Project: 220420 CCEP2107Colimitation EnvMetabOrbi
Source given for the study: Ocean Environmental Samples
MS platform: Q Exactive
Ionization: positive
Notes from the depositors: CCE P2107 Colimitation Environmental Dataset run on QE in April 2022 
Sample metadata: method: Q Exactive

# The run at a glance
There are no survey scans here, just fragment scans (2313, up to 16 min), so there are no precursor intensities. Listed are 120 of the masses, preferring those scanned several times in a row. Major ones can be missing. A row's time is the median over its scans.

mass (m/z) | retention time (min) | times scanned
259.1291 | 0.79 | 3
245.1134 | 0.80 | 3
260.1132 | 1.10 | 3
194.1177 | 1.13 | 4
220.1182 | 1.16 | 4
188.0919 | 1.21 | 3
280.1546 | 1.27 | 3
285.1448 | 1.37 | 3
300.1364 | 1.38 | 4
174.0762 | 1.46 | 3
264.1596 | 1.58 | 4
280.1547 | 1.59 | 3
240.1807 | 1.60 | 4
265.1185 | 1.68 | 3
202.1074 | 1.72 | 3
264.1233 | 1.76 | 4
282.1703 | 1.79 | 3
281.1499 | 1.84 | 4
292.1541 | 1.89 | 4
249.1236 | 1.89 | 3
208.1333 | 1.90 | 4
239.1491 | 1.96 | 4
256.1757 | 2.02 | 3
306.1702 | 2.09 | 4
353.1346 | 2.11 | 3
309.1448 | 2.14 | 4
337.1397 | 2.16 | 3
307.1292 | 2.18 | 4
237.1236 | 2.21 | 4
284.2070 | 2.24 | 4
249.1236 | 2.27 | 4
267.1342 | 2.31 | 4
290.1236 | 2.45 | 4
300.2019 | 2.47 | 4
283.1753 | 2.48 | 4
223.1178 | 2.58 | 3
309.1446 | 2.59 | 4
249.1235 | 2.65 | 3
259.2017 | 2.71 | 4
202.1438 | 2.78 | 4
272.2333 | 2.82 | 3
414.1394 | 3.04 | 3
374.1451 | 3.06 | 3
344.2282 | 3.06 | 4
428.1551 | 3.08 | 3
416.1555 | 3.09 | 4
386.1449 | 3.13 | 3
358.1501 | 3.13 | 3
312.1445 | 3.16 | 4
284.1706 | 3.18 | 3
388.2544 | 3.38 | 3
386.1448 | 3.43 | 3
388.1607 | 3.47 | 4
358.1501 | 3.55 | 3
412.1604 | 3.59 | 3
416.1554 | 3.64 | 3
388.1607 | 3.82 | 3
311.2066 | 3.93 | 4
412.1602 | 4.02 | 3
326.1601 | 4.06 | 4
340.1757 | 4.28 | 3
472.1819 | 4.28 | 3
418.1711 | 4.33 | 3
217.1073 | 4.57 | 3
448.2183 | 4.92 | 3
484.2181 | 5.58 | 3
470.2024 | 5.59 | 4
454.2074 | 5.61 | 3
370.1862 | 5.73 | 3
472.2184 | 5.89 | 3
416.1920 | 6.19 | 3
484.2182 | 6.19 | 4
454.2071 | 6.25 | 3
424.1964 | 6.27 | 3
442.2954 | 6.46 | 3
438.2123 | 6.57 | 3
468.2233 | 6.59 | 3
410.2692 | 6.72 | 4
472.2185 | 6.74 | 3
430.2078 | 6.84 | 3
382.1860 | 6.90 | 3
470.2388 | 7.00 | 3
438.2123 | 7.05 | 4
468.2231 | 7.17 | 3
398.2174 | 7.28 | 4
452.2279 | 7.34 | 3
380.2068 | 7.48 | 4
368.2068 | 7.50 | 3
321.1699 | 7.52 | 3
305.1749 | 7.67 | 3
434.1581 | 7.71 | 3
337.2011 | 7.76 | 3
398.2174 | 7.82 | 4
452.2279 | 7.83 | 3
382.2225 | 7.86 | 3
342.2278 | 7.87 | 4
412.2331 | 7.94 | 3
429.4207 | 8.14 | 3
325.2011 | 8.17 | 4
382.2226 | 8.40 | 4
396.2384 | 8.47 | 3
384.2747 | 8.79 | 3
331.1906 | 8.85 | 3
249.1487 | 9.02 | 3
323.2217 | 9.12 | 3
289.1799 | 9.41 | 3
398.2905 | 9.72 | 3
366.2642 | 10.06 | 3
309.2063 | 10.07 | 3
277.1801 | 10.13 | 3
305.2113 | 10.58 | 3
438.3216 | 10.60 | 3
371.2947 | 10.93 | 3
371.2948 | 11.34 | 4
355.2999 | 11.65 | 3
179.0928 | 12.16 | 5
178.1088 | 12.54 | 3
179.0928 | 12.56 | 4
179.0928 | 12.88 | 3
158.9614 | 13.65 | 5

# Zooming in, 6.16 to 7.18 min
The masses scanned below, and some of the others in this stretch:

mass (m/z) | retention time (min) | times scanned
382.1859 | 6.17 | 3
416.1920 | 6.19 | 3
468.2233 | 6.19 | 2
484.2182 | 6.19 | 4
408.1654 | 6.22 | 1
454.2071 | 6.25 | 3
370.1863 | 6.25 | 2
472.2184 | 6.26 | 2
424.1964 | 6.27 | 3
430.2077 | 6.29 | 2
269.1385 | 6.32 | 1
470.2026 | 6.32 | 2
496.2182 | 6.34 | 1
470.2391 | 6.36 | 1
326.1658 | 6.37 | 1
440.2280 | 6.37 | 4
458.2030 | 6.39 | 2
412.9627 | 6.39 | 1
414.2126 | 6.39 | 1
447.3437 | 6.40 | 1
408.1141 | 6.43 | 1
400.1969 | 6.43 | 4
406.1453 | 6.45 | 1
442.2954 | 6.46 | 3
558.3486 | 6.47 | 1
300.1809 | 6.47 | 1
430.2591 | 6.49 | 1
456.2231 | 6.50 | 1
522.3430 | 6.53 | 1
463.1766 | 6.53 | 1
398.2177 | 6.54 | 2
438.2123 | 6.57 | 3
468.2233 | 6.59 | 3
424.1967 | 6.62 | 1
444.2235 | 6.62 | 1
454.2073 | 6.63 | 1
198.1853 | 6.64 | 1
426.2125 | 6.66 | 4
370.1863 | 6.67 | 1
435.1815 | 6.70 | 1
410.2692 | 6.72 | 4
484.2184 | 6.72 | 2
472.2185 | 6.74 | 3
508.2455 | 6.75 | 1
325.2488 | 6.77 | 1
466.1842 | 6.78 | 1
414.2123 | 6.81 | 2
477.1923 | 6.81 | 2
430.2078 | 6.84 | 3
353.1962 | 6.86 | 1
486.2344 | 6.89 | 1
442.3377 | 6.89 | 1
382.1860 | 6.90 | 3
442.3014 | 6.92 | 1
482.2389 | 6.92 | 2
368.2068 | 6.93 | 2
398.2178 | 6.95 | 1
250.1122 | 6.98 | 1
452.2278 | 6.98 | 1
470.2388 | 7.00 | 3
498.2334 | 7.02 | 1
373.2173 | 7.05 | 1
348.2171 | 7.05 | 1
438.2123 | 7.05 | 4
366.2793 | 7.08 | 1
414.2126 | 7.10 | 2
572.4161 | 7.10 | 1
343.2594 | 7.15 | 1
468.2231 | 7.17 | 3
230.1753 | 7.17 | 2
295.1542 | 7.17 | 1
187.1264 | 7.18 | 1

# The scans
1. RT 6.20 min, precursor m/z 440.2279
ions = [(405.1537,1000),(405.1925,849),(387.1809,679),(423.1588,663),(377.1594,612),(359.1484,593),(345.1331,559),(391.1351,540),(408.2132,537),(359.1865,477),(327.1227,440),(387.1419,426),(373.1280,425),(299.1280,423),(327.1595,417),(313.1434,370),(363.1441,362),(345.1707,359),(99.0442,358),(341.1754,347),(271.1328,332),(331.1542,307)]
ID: Ion C22H34NO8+, likely [M+NH4]+ of C22H30O8; structure open.
Peaks: 99.0442 C5H7O2+ | 313.1434 C19H21O4+ | 327.1227 C19H19O5+ | 327.1595 C20H23O4+ | 331.1542 C19H23O5+ | 341.1754 C21H25O4+ | 345.1331 C19H21O6+ | 345.1707 C20H25O5+ | 359.1484 C20H23O6+ | 359.1865 C21H27O5+ | 363.1441 C19H23O7+ | 377.1594 C20H25O7+ | 387.1809 C22H27O6+ loss of 2 H2O + NH3 | 405.1925 C22H29O7+ loss of H2O + NH3

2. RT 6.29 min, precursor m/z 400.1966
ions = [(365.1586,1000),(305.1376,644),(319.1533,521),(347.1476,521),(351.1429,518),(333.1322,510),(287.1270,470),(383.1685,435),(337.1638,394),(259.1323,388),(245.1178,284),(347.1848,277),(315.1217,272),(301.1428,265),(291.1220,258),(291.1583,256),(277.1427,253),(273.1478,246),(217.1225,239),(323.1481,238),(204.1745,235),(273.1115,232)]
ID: Composition C19H30NO8+; not identified further.

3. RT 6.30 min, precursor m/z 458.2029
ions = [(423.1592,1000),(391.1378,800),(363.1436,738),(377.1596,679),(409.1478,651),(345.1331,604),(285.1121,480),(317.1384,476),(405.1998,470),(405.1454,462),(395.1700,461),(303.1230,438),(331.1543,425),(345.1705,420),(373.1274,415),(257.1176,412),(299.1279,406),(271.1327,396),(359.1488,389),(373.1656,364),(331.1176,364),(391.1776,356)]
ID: Composition C21H32NO10+; not identified further.
Peaks: 299.1279 C18H19O4+ | 317.1384 C18H21O5+ | 331.1176 C18H19O6+ | 331.1543 C19H23O5+ | 345.1331 C19H21O6+ | 345.1705 C20H25O5+ | 359.1488 C20H23O6+ | 363.1436 C19H23O7+ | 377.1596 C20H25O7+ | 395.1700 C20H27O8+ loss of CH5NO2 | 405.1998 C18H31NO9+•

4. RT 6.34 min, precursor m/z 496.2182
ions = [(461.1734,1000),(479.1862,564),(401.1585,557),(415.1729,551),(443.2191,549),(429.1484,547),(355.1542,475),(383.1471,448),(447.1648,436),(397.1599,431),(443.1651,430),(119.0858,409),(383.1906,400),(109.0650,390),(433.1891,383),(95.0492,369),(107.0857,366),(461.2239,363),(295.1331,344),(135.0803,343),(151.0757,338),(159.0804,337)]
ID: Ion C24H34NO10+, likely [M+NH4]+ of C24H30O10; structure open.
Peaks: 95.0492 C6H7O+ | 107.0857 C8H11+ | 109.0650 C7H9O+ | 119.0858 C9H11+ | 135.0803 C9H11O+ | 151.0757 C9H11O2+ | 159.0804 C11H11O+ | 355.1542 C21H23O5+ | 447.1648 C23H27O9+

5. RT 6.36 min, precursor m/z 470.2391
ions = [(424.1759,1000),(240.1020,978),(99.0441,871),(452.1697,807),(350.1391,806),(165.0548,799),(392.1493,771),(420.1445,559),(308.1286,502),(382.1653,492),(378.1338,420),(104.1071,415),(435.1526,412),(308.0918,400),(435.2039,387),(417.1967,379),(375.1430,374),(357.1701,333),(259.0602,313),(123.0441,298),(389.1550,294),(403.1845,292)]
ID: Composition C23H36NO9+; not identified further. A better scan would help confirm this.

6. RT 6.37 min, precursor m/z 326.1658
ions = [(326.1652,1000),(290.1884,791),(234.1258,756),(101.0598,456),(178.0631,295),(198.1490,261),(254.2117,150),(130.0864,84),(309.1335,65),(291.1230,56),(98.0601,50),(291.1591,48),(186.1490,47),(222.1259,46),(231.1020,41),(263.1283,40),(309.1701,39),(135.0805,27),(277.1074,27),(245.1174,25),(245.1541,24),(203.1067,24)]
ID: Neutral losses: HCl to 290.1884. Small ions: 101.0598 C5H9O2+, 98.0601 C5H8NO+.

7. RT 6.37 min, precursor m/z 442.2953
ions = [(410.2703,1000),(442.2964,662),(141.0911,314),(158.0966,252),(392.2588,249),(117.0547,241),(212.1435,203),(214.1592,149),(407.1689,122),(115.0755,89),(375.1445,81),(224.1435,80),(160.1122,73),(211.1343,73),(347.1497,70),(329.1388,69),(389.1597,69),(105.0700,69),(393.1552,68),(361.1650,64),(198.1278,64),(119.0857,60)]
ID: Best ion formula, uncertain: C27H40NO4+.
Peaks: 105.0700 C8H9+ | 115.0755 C6H11O2+ | 117.0547 C5H9O3+ | 119.0857 C9H11+ | 141.0911 C8H13O2+ | 158.0966 C11H12N+ | 160.1122 C11H14N+ | 198.1278 C14H16N+ | 212.1435 C15H18N+ | 214.1592 C15H20N+ | 224.1435 C16H18N+ | 392.2588 C26H34NO2+ | 410.2703 C26H36NO3+ loss of CH4O | 442.2964 precursor

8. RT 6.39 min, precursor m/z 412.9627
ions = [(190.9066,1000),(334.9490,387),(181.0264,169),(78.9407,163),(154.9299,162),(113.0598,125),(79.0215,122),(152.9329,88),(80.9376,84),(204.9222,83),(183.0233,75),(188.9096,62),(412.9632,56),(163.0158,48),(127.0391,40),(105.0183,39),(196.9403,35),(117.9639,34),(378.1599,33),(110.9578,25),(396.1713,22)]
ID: Reads as inorganic or metal-containing ion.

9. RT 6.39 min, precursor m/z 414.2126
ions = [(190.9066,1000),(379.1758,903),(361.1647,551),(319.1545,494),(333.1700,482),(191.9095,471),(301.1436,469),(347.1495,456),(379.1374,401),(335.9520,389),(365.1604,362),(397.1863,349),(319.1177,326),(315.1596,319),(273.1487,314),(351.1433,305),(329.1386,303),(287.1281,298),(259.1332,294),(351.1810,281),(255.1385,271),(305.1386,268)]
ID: Ion C20H32NO8+, likely [M+NH4]+ of C20H28O8; structure open.
Peaks: 255.1385 C17H19O2+ | 273.1487 C17H21O3+ | 287.1281 C17H19O4+ | 301.1436 C18H21O4+ | 305.1386 C17H21O5+ | 315.1596 C19H23O4+ | 319.1177 C17H19O6+ | 319.1545 C18H23O5+ | 329.1386 C19H21O5+ | 333.1700 C19H25O5+ | 347.1495 C19H23O6+ | 351.1433 C18H23O7+ | 351.1810 C19H27O6+ loss of CH5NO2 | 361.1647 C20H25O6+ loss of 2 H2O + NH3 | 365.1604 C19H25O7+ | 379.1758 C20H27O7+ loss of H2O + NH3 | 397.1863 C20H29O8+ loss of NH3

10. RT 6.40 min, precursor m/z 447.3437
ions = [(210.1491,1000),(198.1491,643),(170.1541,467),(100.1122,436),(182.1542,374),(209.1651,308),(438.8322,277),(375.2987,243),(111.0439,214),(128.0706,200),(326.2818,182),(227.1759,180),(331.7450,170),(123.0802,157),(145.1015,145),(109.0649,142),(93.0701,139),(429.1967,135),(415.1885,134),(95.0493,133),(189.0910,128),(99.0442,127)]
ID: Small ions: 170.1541 C10H20NO+, 145.1015 C11H13+, 128.0706 C6H10NO2+, 123.0802 C8H11O+, 111.0439 C6H7O2+, 109.0649 C7H9O+, 100.1122 C6H14N+, 99.0442 C5H7O2+, 95.0493 C6H7O+, 93.0701 C7H9+. Candidate ion formulas, none certain: C23H47N2O6+ 0.27.

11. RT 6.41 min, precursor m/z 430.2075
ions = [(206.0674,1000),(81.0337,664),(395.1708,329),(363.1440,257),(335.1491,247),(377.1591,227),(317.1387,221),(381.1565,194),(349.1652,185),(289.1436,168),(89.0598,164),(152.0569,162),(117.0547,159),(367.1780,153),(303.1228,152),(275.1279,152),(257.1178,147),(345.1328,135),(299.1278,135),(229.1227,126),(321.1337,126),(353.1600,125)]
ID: Ion C20H32NO9+, likely [M+NH4]+ of C20H28O9; structure open. A better scan would help confirm this.
Peaks: 81.0337 C5H5O+ | 89.0598 C4H9O2+ | 117.0547 C5H9O3+ | 229.1227 C15H17O2+ | 289.1436 C17H21O4+ | 299.1278 C18H19O4+ | 303.1228 C17H19O5+ | 317.1387 C18H21O5+ | 321.1337 C17H21O6+ | 335.1491 C18H23O6+ | 345.1328 C19H21O6+ | 349.1652 C19H25O6+ | 353.1600 C18H25O7+ loss of C2H7NO2 | 363.1440 C19H23O7+ | 377.1591 C20H25O7+ loss of 2 H2O + NH3 | 395.1708 C20H27O8+ loss of H2O + NH3

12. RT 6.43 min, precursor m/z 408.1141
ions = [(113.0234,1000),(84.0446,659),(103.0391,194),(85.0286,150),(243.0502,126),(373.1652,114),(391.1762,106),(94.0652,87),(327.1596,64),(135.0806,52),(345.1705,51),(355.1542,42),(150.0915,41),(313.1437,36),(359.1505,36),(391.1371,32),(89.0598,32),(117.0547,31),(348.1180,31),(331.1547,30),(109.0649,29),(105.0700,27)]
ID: Composition C15H22NO12+; not identified further. A better scan would help confirm this.
Peaks: 85.0286 C4H5O2+ | 103.0391 C4H7O3+ | 113.0234 C5H5O3+ | 135.0806 C9H11O+ | 150.0915 C9H12NO+ | 243.0502 C10H11O7+ loss of C5H11NO5

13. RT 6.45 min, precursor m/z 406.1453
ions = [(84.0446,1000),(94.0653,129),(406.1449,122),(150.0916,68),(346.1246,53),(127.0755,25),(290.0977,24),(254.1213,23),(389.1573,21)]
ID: Small ions: 150.0916 C9H12NO+, 94.0653 C6H8N+, 84.0446 C4H6NO+. Candidate ion formulas, none certain: C24H21FNO4+ 0.30; C15H24N3O10+ 0.19.

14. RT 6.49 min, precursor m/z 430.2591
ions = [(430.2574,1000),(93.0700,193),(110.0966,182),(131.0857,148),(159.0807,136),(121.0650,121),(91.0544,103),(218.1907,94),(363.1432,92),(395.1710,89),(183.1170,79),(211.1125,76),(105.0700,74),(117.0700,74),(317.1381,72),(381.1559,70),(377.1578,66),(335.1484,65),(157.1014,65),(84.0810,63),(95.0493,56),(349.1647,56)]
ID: Composition C25H36NO5+; not identified further. A better scan would help confirm this.
Peaks: 84.0810 C5H10N+ | 91.0544 C7H7+ | 93.0700 C7H9+ | 95.0493 C6H7O+ | 105.0700 C8H9+ | 110.0966 C7H12N+ | 117.0700 C9H9+ | 121.0650 C8H9O+ | 131.0857 C10H11+ | 157.1014 C12H13+ | 159.0807 C11H11O+ | 183.1170 C14H15+ | 211.1125 C15H15O+ | 218.1907 C15H24N+ | 317.1381 C18H21O5+ loss of C7H15N | 430.2574 precursor

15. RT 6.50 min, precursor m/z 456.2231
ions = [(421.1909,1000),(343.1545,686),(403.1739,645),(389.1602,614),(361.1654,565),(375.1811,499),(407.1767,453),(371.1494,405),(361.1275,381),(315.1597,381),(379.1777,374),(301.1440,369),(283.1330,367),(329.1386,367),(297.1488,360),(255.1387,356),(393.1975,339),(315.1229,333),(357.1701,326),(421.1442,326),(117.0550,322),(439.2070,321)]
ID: Ion C22H34NO9+, likely [M+NH4]+ of C22H30O9; structure open.
Peaks: 117.0550 C5H9O3+ | 297.1488 C19H21O3+ | 315.1597 C19H23O4+ | 329.1386 C19H21O5+ | 343.1545 C20H23O5+ | 357.1701 C21H25O5+ | 361.1275 C19H21O7+ | 361.1654 C20H25O6+ | 371.1494 C21H23O6+ | 375.1811 C21H27O6+ | 389.1602 C21H25O7+

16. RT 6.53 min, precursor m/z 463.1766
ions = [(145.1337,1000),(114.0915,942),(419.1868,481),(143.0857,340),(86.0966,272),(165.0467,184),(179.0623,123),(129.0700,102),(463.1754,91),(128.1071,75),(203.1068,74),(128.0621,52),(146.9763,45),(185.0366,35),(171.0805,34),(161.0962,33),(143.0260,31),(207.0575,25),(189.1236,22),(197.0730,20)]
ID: Neutral losses: CO2 to 419.1868. Small ions: 145.1337 C7H17N2O+, 143.0857 C11H11+, 129.0700 C10H9+, 128.1071 C7H14NO+, 114.0915 C6H12NO+, 86.0966 C5H12N+.

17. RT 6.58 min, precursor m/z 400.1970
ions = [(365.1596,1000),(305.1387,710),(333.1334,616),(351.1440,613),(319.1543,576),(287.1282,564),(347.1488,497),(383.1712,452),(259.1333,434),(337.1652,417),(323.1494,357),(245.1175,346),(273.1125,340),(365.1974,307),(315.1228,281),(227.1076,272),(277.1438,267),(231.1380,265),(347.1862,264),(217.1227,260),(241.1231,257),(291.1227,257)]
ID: Ion C19H30NO8+, likely [M+NH4]+ of C19H26O8; structure open.
Peaks: 217.1227 C14H17O2+ loss of C5H13NO6 | 231.1380 C15H19O2+ loss of C4H11NO6 | 241.1231 C16H17O2+ | 259.1333 C16H19O3+ | 273.1125 C16H17O4+ | 277.1438 C16H21O4+ loss of C3H9NO4 | 287.1282 C17H19O4+ | 291.1227 C16H19O5+ | 305.1387 C17H21O5+ | 315.1228 C18H19O5+ | 319.1543 C18H23O5+ | 323.1494 C17H23O6+ loss of C2H7NO2 | 333.1334 C18H21O6+ | 337.1652 C18H25O6+ loss of CH5NO2 | 347.1488 C19H23O6+ loss of 2 H2O + NH3 | 351.1440 C18H23O7+ | 365.1596 C19H25O7+ loss of H2O + NH3 | 383.1712 C19H27O8+ loss of NH3

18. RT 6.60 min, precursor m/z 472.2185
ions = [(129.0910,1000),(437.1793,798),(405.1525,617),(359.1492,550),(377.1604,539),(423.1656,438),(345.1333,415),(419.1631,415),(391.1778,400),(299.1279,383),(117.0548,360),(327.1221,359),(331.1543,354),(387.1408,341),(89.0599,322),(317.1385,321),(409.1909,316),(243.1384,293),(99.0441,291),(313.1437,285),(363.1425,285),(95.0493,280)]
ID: Ion C22H34NO10+, likely [M+NH4]+ of C22H30O10; structure open.
Peaks: 89.0599 C4H9O2+ | 95.0493 C6H7O+ | 99.0441 C5H7O2+ | 117.0548 C5H9O3+ | 129.0910 C7H13O2+ | 243.1384 C16H19O2+ | 313.1437 C19H21O4+ | 327.1221 C19H19O5+ | 331.1543 C19H23O5+ | 345.1333 C19H21O6+ | 359.1492 C20H23O6+ | 377.1604 C20H25O7+ | 423.1656 C21H27O9+

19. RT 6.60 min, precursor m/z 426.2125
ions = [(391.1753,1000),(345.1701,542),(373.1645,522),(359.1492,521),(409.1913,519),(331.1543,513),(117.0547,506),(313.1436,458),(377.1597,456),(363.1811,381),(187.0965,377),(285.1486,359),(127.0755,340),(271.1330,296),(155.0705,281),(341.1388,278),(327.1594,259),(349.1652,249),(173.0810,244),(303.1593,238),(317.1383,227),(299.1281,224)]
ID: Ion C21H32NO8+, likely [M+NH4]+ of C21H28O8; structure open.
Peaks: 117.0547 C5H9O3+ | 127.0755 C7H11O2+ | 155.0705 C8H11O3+ | 173.0810 C8H13O4+ | 187.0965 C9H15O4+ | 285.1486 C18H21O3+ | 299.1281 C18H19O4+ | 303.1593 C18H23O4+ loss of C3H9NO4 | 313.1436 C19H21O4+ | 317.1383 C18H21O5+ | 327.1594 C20H23O4+ | 331.1543 C19H23O5+ | 341.1388 C20H21O5+ | 345.1701 C20H25O5+ | 349.1652 C19H25O6+ loss of C2H7NO2 | 359.1492 C20H23O6+ | 363.1811 C20H27O6+ loss of CH5NO2 | 373.1645 C21H25O6+ loss of 2 H2O + NH3 | 377.1597 C20H25O7+ | 391.1753 C21H27O7+ loss of H2O + NH3

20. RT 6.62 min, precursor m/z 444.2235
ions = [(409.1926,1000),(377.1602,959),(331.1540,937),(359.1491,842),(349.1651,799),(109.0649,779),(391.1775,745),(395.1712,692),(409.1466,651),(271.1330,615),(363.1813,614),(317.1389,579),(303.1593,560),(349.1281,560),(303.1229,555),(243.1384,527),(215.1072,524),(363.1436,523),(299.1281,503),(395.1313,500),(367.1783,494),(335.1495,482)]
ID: Ion C21H34NO9+, likely [M+NH4]+ of C21H30O9; structure open.
Peaks: 109.0649 C7H9O+ | 215.1072 C14H15O2+ | 243.1384 C16H19O2+ | 299.1281 C18H19O4+ | 303.1593 C18H23O4+ | 317.1389 C18H21O5+ | 331.1540 C19H23O5+ | 335.1495 C18H23O6+ | 349.1281 C18H21O7+ | 349.1651 C19H25O6+ | 359.1491 C20H23O6+ | 363.1436 C19H23O7+ | 363.1813 C20H27O6+ | 377.1602 C20H25O7+ | 395.1712 C20H27O8+

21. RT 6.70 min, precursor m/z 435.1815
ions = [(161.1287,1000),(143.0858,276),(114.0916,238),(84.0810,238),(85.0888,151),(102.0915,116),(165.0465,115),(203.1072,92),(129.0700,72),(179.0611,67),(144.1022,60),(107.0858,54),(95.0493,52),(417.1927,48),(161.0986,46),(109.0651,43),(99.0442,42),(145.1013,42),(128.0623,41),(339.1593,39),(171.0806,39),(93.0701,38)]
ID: Small ions: 161.1287 C7H17N2O2+, 144.1022 C7H14NO2+, 143.0858 C11H11+, 129.0700 C10H9+, 114.0916 C6H12NO+, 107.0858 C8H11+, 102.0915 C5H12NO+, 95.0493 C6H7O+, 84.0810 C5H10N+.

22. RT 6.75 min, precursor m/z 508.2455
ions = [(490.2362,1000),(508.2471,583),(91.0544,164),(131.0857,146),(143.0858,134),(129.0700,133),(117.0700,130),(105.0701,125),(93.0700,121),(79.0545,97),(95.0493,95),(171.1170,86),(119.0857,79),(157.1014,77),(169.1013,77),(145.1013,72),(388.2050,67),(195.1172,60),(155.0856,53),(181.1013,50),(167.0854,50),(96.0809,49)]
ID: Neutral losses: H2O to 490.2362. Candidate ion formulas, none certain: C26H39NO7P+ 0.66; C31H35NNaO4+ 0.11. If right, neutral C26H38NO7P, [M+H]+. If C26H39NO7P+: assigned ions: 490.2362 C26H37NO6P+, 388.2050 C22H31NO3P+, 195.1172 C15H15+, 181.1013 C14H13+, 171.1170 C13H15+, 169.1013 C13H13+, 167.0854 C13H11+, 157.1014 C12H13+, 155.0856 C12H11+, 145.1013 C11H13+, 143.0858 C11H11+, 131.0857 C10H11+, 129.0700 C10H9+, 119.0857 C9H11+, 117.0700 C9H9+, 105.0701 C8H9+, 96.0809 C6H10N+, 95.0493 C6H7O+, 93.0700 C7H9+, 91.0544 C7H7+, 79.0545 C6H7+.

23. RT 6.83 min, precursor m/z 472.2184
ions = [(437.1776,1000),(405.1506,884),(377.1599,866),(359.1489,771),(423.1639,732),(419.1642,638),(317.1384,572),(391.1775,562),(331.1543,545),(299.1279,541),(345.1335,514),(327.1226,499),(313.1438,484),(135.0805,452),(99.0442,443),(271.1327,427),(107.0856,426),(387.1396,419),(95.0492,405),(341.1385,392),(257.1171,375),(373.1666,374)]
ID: Ion C22H34NO10+, likely [M+NH4]+ of C22H30O10; structure open.
Peaks: 95.0492 C6H7O+ | 99.0442 C5H7O2+ | 107.0856 C8H11+ | 135.0805 C9H11O+ | 257.1171 C16H17O3+ | 313.1438 C19H21O4+ | 327.1226 C19H19O5+ | 331.1543 C19H23O5+ | 341.1385 C20H21O5+ | 345.1335 C19H21O6+ | 359.1489 C20H23O6+ | 377.1599 C20H25O7+

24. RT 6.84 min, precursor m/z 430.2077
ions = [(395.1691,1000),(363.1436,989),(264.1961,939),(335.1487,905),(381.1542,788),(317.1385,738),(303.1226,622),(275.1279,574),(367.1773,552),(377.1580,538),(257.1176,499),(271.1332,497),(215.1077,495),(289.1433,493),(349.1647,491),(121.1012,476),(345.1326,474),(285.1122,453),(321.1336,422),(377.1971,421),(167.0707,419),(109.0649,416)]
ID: Composition C20H32NO9+; not identified further.
Peaks: 109.0649 C7H9O+ | 121.1012 C9H13+ | 167.0707 C9H11O3+ | 215.1077 C14H15O2+ | 264.1961 C16H26NO2+ loss of C4H6O7 | 271.1332 C17H19O3+ | 285.1122 C17H17O4+ | 289.1433 C17H21O4+ | 303.1226 C17H19O5+ | 317.1385 C18H21O5+ | 321.1336 C17H21O6+ | 335.1487 C18H23O6+ | 345.1326 C19H21O6+ | 349.1647 C19H25O6+ | 363.1436 C19H23O7+ | 381.1542 C19H25O8+

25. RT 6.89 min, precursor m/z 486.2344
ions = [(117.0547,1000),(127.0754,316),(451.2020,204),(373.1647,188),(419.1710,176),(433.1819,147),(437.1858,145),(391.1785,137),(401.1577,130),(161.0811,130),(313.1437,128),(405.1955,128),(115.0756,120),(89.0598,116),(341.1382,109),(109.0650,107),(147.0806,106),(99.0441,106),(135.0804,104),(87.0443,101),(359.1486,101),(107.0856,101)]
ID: Ion C23H36NO10+, likely [M+NH4]+ of C23H32O10; structure open. A better scan would help confirm this.
Peaks: 87.0443 C4H7O2+ | 89.0598 C4H9O2+ | 99.0441 C5H7O2+ | 107.0856 C8H11+ | 109.0650 C7H9O+ | 115.0756 C6H11O2+ | 117.0547 C5H9O3+ | 127.0754 C7H11O2+ | 135.0804 C9H11O+ | 147.0806 C10H11O+ | 161.0811 C7H13O4+ | 341.1382 C20H21O5+ | 359.1486 C20H23O6+ | 373.1647 C21H25O6+ | 419.1710 C22H27O8+

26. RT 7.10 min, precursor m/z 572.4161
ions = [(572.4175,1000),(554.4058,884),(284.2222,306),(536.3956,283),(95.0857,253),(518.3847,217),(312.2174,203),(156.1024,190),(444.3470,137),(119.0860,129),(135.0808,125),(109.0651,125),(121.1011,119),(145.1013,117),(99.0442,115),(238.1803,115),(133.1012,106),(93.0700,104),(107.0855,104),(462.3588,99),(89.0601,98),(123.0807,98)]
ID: Ion C31H58NO8+, likely [M+H]+ of C31H57NO8; structure open.
Peaks: 93.0700 C7H9+ | 95.0857 C7H11+ | 99.0442 C5H7O2+ | 107.0855 C8H11+ | 109.0651 C7H9O+ | 119.0860 C9H11+ | 121.1011 C9H13+ | 123.0807 C8H11O+ | 133.1012 C10H13+ | 135.0808 C9H11O+ | 145.1013 C11H13+ | 156.1024 C8H14NO2+ | 238.1803 C14H24NO2+ | 284.2222 C16H30NO3+ | 312.2174 C17H30NO4+ | 444.3470 C28H46NO3+ | 462.3588 C28H48NO4+ | 518.3847 C31H52NO5+ loss of 3 H2O | 536.3956 C31H54NO6+ loss of 2 H2O | 554.4058 C31H56NO7+ loss of H2O | 572.4175 precursor

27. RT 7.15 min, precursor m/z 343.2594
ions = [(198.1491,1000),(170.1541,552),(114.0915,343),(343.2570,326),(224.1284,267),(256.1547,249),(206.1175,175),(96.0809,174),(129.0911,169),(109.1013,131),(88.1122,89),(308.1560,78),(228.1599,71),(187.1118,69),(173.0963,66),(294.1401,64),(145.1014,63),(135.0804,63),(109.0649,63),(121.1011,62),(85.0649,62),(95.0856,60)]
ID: Ion C18H35N2O4+, likely [M+H]+ of C18H34N2O4; structure open. Class: Fatty Acyls.
Peaks: 85.0649 C5H9O+ | 88.1122 C5H14N+ | 95.0856 C7H11+ | 96.0809 C6H10N+ | 109.0649 C7H9O+ | 109.1013 C8H13+ | 114.0915 C6H12NO+ | 121.1011 C9H13+ | 129.0911 C7H13O2+ | 135.0804 C9H11O+ | 145.1014 C11H13+ | 170.1541 C10H20NO+ loss of C8H15NO3 | 173.0963 C12H13O+ | 187.1118 C13H15O+ | 198.1491 C11H20NO2+ loss of C7H15NO2 | 228.1599 C12H22NO3+ loss of C6H13NO | 256.1547 C13H22NO4+ loss of C5H13N | 343.2570 precursor

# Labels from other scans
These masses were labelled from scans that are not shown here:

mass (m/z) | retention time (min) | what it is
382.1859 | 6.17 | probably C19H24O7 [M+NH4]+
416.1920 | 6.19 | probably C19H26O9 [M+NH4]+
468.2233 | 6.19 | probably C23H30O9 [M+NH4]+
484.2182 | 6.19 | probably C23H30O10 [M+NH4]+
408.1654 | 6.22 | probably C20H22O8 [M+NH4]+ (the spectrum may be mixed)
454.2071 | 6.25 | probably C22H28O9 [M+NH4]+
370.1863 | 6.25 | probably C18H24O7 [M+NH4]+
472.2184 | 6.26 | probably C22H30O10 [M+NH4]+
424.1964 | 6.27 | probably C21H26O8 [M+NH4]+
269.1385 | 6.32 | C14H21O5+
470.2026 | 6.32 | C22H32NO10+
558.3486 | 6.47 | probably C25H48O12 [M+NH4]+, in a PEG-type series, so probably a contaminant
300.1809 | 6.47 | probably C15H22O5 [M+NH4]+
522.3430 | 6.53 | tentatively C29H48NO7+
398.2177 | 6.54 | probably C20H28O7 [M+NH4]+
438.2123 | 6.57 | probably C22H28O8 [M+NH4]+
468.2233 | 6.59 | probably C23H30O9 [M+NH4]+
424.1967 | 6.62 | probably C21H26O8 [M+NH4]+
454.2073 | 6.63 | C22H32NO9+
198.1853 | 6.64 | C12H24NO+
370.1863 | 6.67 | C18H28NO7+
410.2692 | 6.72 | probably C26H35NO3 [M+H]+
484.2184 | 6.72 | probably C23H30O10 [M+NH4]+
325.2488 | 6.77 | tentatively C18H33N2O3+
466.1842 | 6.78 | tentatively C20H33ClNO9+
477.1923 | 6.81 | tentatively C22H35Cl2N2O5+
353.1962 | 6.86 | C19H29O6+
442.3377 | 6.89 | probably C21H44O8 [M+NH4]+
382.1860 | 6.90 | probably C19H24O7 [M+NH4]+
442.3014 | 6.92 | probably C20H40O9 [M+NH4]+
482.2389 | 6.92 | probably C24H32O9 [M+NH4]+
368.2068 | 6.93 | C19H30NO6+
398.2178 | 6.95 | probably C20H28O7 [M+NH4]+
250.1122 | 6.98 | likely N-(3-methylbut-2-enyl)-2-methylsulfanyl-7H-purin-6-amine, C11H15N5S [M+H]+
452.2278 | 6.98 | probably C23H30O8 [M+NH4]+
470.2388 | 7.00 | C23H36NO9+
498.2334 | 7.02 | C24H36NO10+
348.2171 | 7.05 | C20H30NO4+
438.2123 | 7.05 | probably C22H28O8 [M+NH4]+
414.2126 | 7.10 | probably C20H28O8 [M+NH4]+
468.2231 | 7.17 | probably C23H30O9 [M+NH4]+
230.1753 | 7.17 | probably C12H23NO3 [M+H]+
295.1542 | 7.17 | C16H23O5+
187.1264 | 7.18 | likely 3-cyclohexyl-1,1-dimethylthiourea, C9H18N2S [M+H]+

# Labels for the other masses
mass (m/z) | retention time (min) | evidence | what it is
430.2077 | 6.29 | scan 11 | probably C20H28O9 [M+NH4]+
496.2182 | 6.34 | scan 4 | probably C24H30O10 [M+NH4]+
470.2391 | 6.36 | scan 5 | probably C23H36NO9+
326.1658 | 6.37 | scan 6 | unknown
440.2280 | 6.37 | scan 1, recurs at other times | probably C22H30O8 [M+NH4]+ (perhaps background, or a peak's tail)
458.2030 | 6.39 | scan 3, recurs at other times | C21H32NO10+ (perhaps background, or a peak's tail)
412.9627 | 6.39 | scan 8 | probably an inorganic or metal-containing ion
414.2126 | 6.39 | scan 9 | probably C20H28O8 [M+NH4]+
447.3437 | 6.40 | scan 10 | unknown
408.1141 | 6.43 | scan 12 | probably C15H22NO12+
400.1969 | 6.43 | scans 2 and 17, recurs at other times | probably C19H26O8 [M+NH4]+ (perhaps background, or a peak's tail)
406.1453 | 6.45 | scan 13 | unknown
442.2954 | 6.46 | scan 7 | tentatively C27H40NO4+
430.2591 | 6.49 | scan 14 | probably C25H36NO5+
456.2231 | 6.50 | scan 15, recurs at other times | probably C22H30O9 [M+NH4]+ (perhaps background, or a peak's tail)
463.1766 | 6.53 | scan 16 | unknown
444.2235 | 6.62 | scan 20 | probably C21H30O9 [M+NH4]+
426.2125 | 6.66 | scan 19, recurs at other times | probably C21H28O8 [M+NH4]+ (perhaps background, or a peak's tail)
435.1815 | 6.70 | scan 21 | unknown
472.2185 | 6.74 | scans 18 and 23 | probably C22H30O10 [M+NH4]+
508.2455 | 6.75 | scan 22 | unknown
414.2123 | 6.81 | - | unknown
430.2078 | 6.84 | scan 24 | C20H32NO9+
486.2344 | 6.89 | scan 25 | probably C23H32O10 [M+NH4]+
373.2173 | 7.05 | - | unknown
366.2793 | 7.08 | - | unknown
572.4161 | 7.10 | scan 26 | probably C31H57NO8 [M+H]+
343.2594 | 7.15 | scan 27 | probably C18H34N2O4 [M+H]+